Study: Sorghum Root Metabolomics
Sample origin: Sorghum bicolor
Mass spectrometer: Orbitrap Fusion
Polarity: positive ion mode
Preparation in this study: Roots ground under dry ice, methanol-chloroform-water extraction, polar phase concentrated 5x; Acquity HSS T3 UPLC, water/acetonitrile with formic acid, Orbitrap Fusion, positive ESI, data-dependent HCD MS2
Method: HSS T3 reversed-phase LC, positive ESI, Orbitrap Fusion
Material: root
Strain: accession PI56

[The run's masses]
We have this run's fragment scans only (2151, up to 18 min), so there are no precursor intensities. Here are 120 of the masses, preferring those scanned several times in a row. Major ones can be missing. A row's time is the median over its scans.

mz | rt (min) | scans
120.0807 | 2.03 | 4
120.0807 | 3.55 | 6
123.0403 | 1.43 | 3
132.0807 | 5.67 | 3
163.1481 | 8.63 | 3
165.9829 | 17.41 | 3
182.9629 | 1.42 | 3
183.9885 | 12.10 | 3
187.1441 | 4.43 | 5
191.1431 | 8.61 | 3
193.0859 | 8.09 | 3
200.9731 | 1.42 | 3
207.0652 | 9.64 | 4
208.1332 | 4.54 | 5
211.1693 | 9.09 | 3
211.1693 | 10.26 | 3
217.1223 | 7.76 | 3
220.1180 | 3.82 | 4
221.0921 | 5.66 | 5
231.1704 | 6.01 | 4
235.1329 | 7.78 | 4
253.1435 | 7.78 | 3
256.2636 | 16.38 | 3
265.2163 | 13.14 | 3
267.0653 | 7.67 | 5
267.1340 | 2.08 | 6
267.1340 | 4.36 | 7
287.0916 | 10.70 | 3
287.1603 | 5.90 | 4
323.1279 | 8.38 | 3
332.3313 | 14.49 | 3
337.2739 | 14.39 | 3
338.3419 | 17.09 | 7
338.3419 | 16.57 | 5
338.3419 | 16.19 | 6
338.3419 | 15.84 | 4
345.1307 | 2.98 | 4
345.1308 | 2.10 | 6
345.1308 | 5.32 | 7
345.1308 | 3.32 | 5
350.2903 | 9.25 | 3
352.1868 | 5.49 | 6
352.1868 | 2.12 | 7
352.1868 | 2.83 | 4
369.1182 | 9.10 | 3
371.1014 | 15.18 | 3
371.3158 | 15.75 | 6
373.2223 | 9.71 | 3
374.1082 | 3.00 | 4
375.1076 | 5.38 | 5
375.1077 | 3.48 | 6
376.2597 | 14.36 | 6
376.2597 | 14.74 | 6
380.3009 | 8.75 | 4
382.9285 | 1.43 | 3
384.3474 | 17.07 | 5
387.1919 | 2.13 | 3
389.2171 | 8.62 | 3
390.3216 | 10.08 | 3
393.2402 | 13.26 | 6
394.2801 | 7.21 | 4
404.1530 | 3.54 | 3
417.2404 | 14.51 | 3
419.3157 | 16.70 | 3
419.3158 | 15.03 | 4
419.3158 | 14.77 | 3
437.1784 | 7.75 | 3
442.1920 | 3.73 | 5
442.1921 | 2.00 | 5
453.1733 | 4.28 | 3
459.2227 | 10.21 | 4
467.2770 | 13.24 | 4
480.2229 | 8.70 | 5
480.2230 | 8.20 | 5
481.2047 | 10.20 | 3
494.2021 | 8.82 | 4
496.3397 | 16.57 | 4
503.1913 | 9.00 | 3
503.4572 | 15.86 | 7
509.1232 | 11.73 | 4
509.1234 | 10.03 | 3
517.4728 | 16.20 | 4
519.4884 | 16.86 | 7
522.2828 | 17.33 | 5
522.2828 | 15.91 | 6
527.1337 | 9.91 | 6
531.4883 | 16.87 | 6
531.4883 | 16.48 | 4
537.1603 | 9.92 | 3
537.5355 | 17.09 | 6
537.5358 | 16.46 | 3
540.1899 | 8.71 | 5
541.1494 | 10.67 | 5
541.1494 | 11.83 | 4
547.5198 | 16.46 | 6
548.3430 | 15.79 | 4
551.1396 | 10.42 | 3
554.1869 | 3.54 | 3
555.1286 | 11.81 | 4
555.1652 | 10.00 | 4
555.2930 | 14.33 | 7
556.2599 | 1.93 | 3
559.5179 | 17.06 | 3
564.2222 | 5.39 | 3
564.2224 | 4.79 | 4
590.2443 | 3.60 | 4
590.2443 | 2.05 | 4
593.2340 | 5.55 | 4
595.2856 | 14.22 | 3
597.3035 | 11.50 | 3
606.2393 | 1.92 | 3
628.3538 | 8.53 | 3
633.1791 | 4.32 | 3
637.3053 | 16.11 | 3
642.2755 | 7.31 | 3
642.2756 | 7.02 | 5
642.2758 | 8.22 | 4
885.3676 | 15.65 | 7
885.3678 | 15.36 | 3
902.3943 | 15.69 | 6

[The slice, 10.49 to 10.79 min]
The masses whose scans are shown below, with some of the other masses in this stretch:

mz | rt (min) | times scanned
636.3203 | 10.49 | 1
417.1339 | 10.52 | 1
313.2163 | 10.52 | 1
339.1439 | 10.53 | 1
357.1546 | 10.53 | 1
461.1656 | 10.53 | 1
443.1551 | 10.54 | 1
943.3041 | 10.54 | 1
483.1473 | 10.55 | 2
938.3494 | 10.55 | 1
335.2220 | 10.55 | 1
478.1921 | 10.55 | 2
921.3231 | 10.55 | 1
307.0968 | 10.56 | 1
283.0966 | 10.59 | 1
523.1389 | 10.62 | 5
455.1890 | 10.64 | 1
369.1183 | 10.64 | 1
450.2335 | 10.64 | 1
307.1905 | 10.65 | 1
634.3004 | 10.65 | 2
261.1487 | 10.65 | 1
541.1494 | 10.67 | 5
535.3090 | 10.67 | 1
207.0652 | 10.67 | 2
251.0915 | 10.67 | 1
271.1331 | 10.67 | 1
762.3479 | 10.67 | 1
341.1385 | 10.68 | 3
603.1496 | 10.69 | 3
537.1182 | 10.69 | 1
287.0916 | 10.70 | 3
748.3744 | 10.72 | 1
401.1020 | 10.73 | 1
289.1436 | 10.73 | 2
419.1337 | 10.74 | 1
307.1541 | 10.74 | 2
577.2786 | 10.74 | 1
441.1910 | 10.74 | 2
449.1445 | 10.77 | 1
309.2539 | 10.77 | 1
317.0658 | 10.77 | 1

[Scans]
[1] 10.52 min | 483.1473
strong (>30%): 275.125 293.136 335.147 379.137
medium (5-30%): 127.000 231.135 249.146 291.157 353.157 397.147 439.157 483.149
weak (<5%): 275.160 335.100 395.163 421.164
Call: Ion C20H28NaO12+, likely [M+Na]+ of C20H28O12; structure open. Confidence 0.98.
Peak formulas, by exact mass: 127.000 = C3H4NaO4+; 231.135 = C13H20NaO2+; 249.146 = C13H22NaO3+; 275.125 = C14H20NaO4+; 353.157 = C18H25O7+; 379.137 = C19H23O8+; 397.147 = C19H25O9+ (loss of CH3NaO3); 483.149 = C20H28NaO12+ (precursor)

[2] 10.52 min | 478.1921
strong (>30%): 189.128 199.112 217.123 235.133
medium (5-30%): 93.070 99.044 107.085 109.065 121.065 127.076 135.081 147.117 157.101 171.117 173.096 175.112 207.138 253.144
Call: Appears at about the same time as scan 1, and together they fit one molecule, C20H28O12, as [M+Na]+ there and [M+NH4]+ here. So this ion is probably C20H32NO12+.

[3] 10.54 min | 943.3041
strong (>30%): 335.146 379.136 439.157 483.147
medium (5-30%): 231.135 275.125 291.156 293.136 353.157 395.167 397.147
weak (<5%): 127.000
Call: Comes out with scan 1, and the two masses fit one molecule, C20H28O12, as [M+Na]+ there and [2M+Na]+ here. That would make the ion C40H56NaO24+.
Peak formulas, by exact mass: 127.000 = C3H4NaO4+; 231.135 = C13H20NaO2+; 275.125 = C14H20NaO4+; 291.156 = C15H24NaO4+; 293.136 = C14H22NaO5+; 335.146 = C16H24NaO6+; 379.136 = C17H24NaO8+; 395.167 = C18H28NaO8+; 397.147 = C19H25O9+; 439.157 = C21H27O10+

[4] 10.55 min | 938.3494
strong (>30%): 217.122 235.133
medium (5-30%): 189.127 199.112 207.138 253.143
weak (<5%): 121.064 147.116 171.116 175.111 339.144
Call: Ion formula probably C40H60NO24+. This ion alone may not settle the call. Confidence 0.69.
Peak formulas, by exact mass: 171.116 = C13H15+; 175.111 = C12H15O+; 189.127 = C13H17O+; 199.112 = C14H15O+; 207.138 = C13H19O2+; 217.122 = C14H17O2+; 235.133 = C14H19O3+; 253.143 = C14H21O4+

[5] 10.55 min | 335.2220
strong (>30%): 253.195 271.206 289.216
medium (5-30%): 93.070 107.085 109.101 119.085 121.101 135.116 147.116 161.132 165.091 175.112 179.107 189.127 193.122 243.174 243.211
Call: Ion C20H31O4+, likely [M+H]+ of C20H30O4; structure open. Confidence 0.91.
Possible structures for C20H30O4 [M+H]+ (probability): 0.11 C=CC1(C)CC(O)C2(CCC3C(C)(C(=O)O)CCCC3(C)C2=O)C1; 0.05 8alpha-8-Hydroxy-12-oxo-13-abieten-18-oic acid, CC(C)C1=CC2(O)CCC3C(C)(C(=O)O)CCCC3(C)C2CC1=O; 0.04 CC1C(=O)C23CCC4C(C)(C(=O)O)CCCC4(C)C2(O)CCC1C3; 0.80 not listed
Peak formulas, by exact mass: 93.070 = C7H9+; 107.085 = C8H11+; 109.101 = C8H13+; 119.085 = C9H11+; 121.101 = C9H13+; 135.116 = C10H15+; 147.116 = C11H15+; 161.132 = C12H17+; 165.091 = C10H13O2+; 175.112 = C12H15O+; 179.107 = C11H15O2+; 189.127 = C13H17O+; 193.122 = C12H17O2+; 243.174 = C17H23O+ (loss of C3H8O3); 243.211 = C18H27+ (loss of C2H4O4); 253.195 = C19H25+; 271.206 = C19H27O+ (loss of CH2O2 + H2O)

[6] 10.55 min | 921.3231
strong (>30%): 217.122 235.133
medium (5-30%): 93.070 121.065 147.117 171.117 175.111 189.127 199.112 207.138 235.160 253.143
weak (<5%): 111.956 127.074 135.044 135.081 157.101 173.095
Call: Ion formula probably C40H57O24+. This ion alone may not settle the call. Confidence 0.69.
Peak formulas, by exact mass: 93.070 = C7H9+; 121.065 = C8H9O+; 135.081 = C9H11O+; 147.117 = C11H15+; 171.117 = C13H15+; 175.111 = C12H15O+; 189.127 = C13H17O+; 199.112 = C14H15O+; 207.138 = C13H19O2+; 217.122 = C14H17O2+; 235.133 = C14H19O3+; 253.143 = C14H21O4+

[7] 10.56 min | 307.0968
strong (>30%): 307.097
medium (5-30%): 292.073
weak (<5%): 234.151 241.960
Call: Ion formula probably C19H15O4+. This scan alone may not settle the call. Confidence 0.89.
Peak formulas, by exact mass: 292.073 = C18H12O4+•; 307.097 = C19H15O4+ (precursor)

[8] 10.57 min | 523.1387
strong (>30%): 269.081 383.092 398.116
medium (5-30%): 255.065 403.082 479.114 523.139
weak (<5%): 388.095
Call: Ion formula probably C31H23O8+. This ion alone may not settle the call.

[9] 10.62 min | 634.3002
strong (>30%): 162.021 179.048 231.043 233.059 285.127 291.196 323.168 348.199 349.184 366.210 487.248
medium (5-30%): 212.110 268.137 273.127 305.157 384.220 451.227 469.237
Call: Ion formula probably C28H48N3O11S+. Confidence 0.73.
Peak formulas, by exact mass: 162.021 = C5H8NO3S+; 212.110 = C11H18NOS+; 366.210 = C16H32NO8+; 451.227 = C19H35N2O10+; 469.237 = C19H37N2O11+; 487.248 = C26H37N3O4S+•

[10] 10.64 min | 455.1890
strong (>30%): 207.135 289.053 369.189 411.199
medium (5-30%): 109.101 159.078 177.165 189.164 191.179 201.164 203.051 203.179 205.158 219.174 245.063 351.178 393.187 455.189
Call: Ion C20H32NaO10+, likely [M+Na]+ of C20H32O10; structure open. This scan alone may not settle the call. Confidence 0.81.
Peak formulas, by exact mass: 109.101 = C8H13+; 159.078 = C9H12NaO+; 189.164 = C14H21+; 191.179 = C14H23+; 201.164 = C15H21+; 203.051 = C6H12NaO6+; 203.179 = C15H23+; 205.158 = C14H21O+; 207.135 = C11H20NaO2+; 219.174 = C15H23O+; 245.063 = C8H14NaO7+; 289.053 = C9H14NaO9+; 351.178 = C19H27O6+; 369.189 = C19H29O7+ (loss of CH3NaO3); 393.187 = C19H30NaO7+ (loss of CH2O3); 455.189 = C20H32NaO10+ (precursor)

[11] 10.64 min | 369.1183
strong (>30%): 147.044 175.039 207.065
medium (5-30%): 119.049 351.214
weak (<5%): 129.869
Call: Ion formula C17H21O9+; adduct and structure open. Confidence 1.00. Likely class: Cinnamic acids and derivatives.
Peak formulas, by exact mass: 119.049 = C8H7O+; 147.044 = C9H7O2+; 175.039 = C10H7O3+; 207.065 = C11H11O4+

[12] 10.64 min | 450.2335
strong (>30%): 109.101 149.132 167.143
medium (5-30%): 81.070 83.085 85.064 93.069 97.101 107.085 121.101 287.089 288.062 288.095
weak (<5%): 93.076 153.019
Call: Elutes with scan 10, and the two masses fit one molecule, C20H32O10, as [M+Na]+ there and [M+NH4]+ here. So this ion is probably C20H36NO10+.
Peak formulas, by exact mass: 81.070 = C6H9+; 83.085 = C6H11+; 85.064 = C5H9O+; 93.069 = C7H9+; 97.101 = C7H13+; 107.085 = C8H11+; 109.101 = C8H13+; 121.101 = C9H13+; 149.132 = C11H17+; 153.019 = C7H5O4+; 167.143 = C11H19O+

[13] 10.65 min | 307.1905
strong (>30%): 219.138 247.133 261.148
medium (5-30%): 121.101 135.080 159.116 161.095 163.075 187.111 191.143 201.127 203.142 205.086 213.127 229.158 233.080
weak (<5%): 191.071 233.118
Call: Ion formula C18H27O4+; adduct and structure open. Confidence 0.96.
Peak formulas, by exact mass: 121.101 = C9H13+; 135.080 = C9H11O+; 159.116 = C12H15+; 161.095 = C11H13O+; 163.075 = C10H11O2+; 187.111 = C13H15O+; 191.143 = C13H19O+; 201.127 = C14H17O+; 203.142 = C14H19O+; 205.086 = C12H13O3+; 213.127 = C15H17O+; 219.138 = C14H19O2+ (loss of C4H8O2); 229.158 = C16H21O+ (loss of C2H6O3); 247.133 = C15H19O3+ (loss of C3H8O); 261.148 = C16H21O3+ (loss of C2H6O)

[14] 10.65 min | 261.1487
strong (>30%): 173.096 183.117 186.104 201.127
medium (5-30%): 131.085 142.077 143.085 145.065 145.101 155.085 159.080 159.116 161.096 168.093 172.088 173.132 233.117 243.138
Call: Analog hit: 3-(2,2-dimethyl(2H-3,4,5,6-tetrahydropyran-4-yl))-3-(4-methylphenyl)propanoic acid | Cc1ccc(C(CC(=O)O)C2CCOC(C)(C)C2)cc1 | [M+H-H2O]+ | delta +1.9793 | +O -CH2. Ion formula C16H21O3+. The formula is firmer than the structure.
Peak formulas, by exact mass: 131.085 = C10H11+; 143.085 = C11H11+; 145.065 = C10H9O+; 145.101 = C11H13+; 155.085 = C12H11+; 159.080 = C11H11O+; 159.116 = C12H15+; 161.096 = C11H13O+; 172.088 = C12H12O+•; 173.096 = C12H13O+ (loss of C4H8O2); 173.132 = C13H17+ (loss of C3H4O3); 183.117 = C14H15+ (loss of C2H6O3); 186.104 = C13H14O+•; 201.127 = C14H17O+ (loss of C2H4O2); 243.138 = C16H19O2+ (loss of H2O)

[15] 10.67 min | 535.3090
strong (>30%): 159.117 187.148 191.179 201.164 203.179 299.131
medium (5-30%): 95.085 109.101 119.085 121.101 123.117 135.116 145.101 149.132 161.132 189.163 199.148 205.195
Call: Low-mass fragments fit 161.132 C12H17+, 159.117 C12H15+, 149.132 C11H17+, 145.101 C11H13+, 135.116 C10H15+, 123.117 C9H15+, 121.101 C9H13+, 119.085 C9H11+, 109.101 C8H13+, 95.085 C7H11+.

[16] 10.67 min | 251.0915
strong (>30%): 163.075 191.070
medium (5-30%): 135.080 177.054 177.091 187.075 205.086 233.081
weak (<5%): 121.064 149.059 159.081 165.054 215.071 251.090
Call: Ion C13H15O5+, likely [M+H]+ of C13H14O5; structure open. Confidence 0.86.
Peak formulas, by exact mass: 135.080 = C9H11O+; 163.075 = C10H11O2+ (loss of C3H4O3); 177.054 = C10H9O3+ (loss of C3H6O2); 177.091 = C11H13O2+ (loss of C2H2O3); 187.075 = C12H11O2+ (loss of CH2O2 + H2O); 191.070 = C11H11O3+ (loss of C2H4O2); 205.086 = C12H13O3+ (loss of CH2O2); 251.090 = C13H15O5+ (precursor)

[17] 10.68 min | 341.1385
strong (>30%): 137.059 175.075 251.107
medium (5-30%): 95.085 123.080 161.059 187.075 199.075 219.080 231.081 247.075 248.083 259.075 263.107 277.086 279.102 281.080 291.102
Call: Ion formula C20H21O5+; adduct and structure open. Confidence 1.00.
Possible structures for C20H22O6 [M+H-H2O]+ (probability): 0.09 Dehydrodiconiferyl alcohol, COc1cc(C2Oc3c(OC)cc(C=CCO)cc3C2CO)ccc1O; 0.03 COc1cc(C2Oc3cc(C=CCO)cc(OC)c3C2CO)ccc1O; 0.88 not listed
Peak formulas, by exact mass: 95.085 = C7H11+; 123.080 = C8H11O+; 137.059 = C8H9O2+; 161.059 = C10H9O2+; 175.075 = C11H11O2+; 187.075 = C12H11O2+; 199.075 = C13H11O2+; 219.080 = C16H11O+; 247.075 = C17H11O2+; 259.075 = C18H11O2+; 277.086 = C18H13O3+; 281.080 = C17H13O4+ (loss of C3H8O)

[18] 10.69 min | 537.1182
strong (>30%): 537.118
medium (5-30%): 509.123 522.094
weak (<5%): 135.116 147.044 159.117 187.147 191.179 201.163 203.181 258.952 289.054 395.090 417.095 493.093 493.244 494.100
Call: Ion C31H21O9+, likely [M+H]+ of C31H20O9; structure open.

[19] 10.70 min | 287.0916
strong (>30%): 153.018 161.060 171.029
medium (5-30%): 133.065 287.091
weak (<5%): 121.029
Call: Ion formula C16H15O5+; adduct and structure open. Confidence 1.00. Likely class: Flavonoids.
Peak formulas, by exact mass: 121.029 = C7H5O2+; 133.065 = C9H9O+; 153.018 = C7H5O4+; 161.060 = C10H9O2+; 171.029 = C7H7O5+; 287.091 = C16H15O5+ (precursor)

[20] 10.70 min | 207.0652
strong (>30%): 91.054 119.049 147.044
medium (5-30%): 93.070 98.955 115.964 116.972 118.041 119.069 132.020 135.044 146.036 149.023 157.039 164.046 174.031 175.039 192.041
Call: Ion formula C11H11O4+; adduct and structure open. Confidence 1.00. Likely class: Cinnamic acids and derivatives.
Peak formulas, by exact mass: 91.054 = C7H7+; 93.070 = C7H9+; 119.049 = C8H7O+ (loss of C3H4O3); 135.044 = C8H7O2+ (loss of C3H4O2); 146.036 = C9H6O2+•; 147.044 = C9H7O2+ (loss of C2H4O2); 149.023 = C8H5O3+ (loss of C3H6O); 174.031 = C10H6O3+•; 175.039 = C10H7O3+ (loss of CH4O); 192.041 = C10H8O4+•

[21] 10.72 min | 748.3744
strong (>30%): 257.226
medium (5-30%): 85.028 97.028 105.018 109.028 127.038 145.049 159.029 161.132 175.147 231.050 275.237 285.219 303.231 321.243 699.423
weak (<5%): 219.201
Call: Ion C35H58NO16+, likely [M+NH4]+ of C35H54O16; structure open. Confidence 0.98.
Peak formulas, by exact mass: 85.028 = C4H5O2+; 97.028 = C5H5O2+; 105.018 = C3H5O4+; 109.028 = C6H5O2+; 127.038 = C6H7O3+; 145.049 = C6H9O4+; 159.029 = C6H7O5+; 161.132 = C12H17+; 175.147 = C13H19+; 257.226 = C19H29+; 275.237 = C19H31O+; 303.231 = C20H31O2+

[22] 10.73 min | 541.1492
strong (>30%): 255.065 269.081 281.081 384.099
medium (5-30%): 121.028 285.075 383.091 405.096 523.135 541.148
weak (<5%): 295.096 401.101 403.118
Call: Ion formula probably C31H25O9+. This scan alone may not settle the call. Confidence 0.74.
Peak formulas, by exact mass: 121.028 = C7H5O2+; 255.065 = C15H11O4+; 269.081 = C16H13O4+; 281.081 = C17H13O4+; 285.075 = C16H13O5+; 383.091 = C24H15O5+; 384.099 = C24H16O5+•; 401.101 = C24H17O6+; 405.096 = C23H17O7+; 541.148 = C31H25O9+ (precursor)

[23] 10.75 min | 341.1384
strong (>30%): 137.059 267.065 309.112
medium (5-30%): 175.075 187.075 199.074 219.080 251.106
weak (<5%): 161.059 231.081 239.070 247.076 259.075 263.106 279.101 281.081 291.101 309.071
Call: Ion formula C20H21O5+; adduct and structure open. Confidence 1.00.
Peak formulas, by exact mass: 137.059 = C8H9O2+; 161.059 = C10H9O2+; 175.075 = C11H11O2+; 187.075 = C12H11O2+; 199.074 = C13H11O2+; 219.080 = C16H11O+; 251.106 = C17H15O2+ (loss of C3H6O3); 259.075 = C18H11O2+; 267.065 = C16H11O4+ (loss of C4H10O); 279.101 = C18H15O3+ (loss of C2H6O2); 309.112 = C19H17O4+ (loss of CH4O)

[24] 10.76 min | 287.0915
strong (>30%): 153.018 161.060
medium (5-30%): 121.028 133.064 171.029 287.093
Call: Level 2: isosakuranetin | C16H14O5 | [M+H]+ | COc1ccc(C2CC(=O)c3c(O)cc(O)cc3O2)cc1. Class: Phenylpropanoids and polyketides > Flavonoids.
Peak formulas, by exact mass: 133.064 = C9H9O+; 153.018 = C7H5O4+; 161.060 = C10H9O2+; 171.029 = C7H7O5+; 287.093 = C16H15O5+ (precursor)

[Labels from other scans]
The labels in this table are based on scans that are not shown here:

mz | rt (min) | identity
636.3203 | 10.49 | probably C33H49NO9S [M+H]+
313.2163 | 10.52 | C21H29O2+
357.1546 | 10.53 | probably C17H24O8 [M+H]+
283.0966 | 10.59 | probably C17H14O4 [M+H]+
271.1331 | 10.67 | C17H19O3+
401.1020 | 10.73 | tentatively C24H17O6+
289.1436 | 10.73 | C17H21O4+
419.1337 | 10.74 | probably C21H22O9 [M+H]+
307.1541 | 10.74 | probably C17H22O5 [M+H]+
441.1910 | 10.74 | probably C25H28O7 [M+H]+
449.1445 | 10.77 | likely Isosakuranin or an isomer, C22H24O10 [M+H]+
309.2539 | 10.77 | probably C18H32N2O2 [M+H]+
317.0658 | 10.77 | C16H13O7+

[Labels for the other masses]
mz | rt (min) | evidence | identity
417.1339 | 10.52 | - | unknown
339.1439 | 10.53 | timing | probably [M+H-H2O]+ of the molecule that gives 357.1546 (C17H24O8)
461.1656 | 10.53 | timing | probably [M+H]+ of the molecule that gives 483.1473 (C20H28O12)
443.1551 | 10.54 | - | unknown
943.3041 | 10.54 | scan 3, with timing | probably [2M+Na]+ of the molecule that gives 483.1473 (C20H28O12)
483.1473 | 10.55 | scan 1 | probably C20H28O12 [M+Na]+
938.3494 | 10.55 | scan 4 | tentatively C40H60NO24+
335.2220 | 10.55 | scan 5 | probably C20H30O4 [M+H]+
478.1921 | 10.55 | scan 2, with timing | probably [M+NH4]+ of the molecule that gives 483.1473 (C20H28O12)
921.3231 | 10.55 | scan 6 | tentatively C40H57O24+
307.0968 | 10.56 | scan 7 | tentatively C19H15O4+
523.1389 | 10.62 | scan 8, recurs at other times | tentatively C31H23O8+ (perhaps background, or a peak's tail)
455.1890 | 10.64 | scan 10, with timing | probably [M+Na]+ of the molecule that gives 450.2335 (C20H32O10)
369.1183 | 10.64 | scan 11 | C17H21O9+
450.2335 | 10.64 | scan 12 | probably C20H32O10 [M+NH4]+
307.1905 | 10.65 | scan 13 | C18H27O4+
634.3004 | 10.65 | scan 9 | tentatively C28H48N3O11S+
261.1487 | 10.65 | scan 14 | C16H21O3+
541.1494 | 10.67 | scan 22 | tentatively C31H25O9+
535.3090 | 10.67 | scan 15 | unknown
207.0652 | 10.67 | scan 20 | C11H11O4+
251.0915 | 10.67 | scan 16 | probably C13H14O5 [M+H]+
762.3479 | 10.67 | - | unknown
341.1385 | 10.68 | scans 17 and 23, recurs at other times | C20H21O5+ (perhaps background, or a peak's tail)
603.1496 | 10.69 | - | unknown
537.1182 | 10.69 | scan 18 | probably C31H20O9 [M+H]+
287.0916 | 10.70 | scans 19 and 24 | putatively isosakuranetin, C16H14O5 [M+H]+
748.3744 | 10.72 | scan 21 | probably C35H54O16 [M+NH4]+
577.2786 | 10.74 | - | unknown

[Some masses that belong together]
- At 10.53 min, 2 masses probably come from one molecule, C17H24O8: 357.1546 [M+H]+ and 339.1439 [M+H-H2O]+.
- At 10.55 min, 4 masses probably come from one molecule, C20H28O12: 483.1473 [M+Na]+, 461.1656 [M+H]+, 478.1921 [M+NH4]+ and 943.3041 [2M+Na]+.
- At 10.64 min, 2 masses probably come from one molecule, C20H32O10: 450.2335 [M+NH4]+ and 455.1890 [M+Na]+.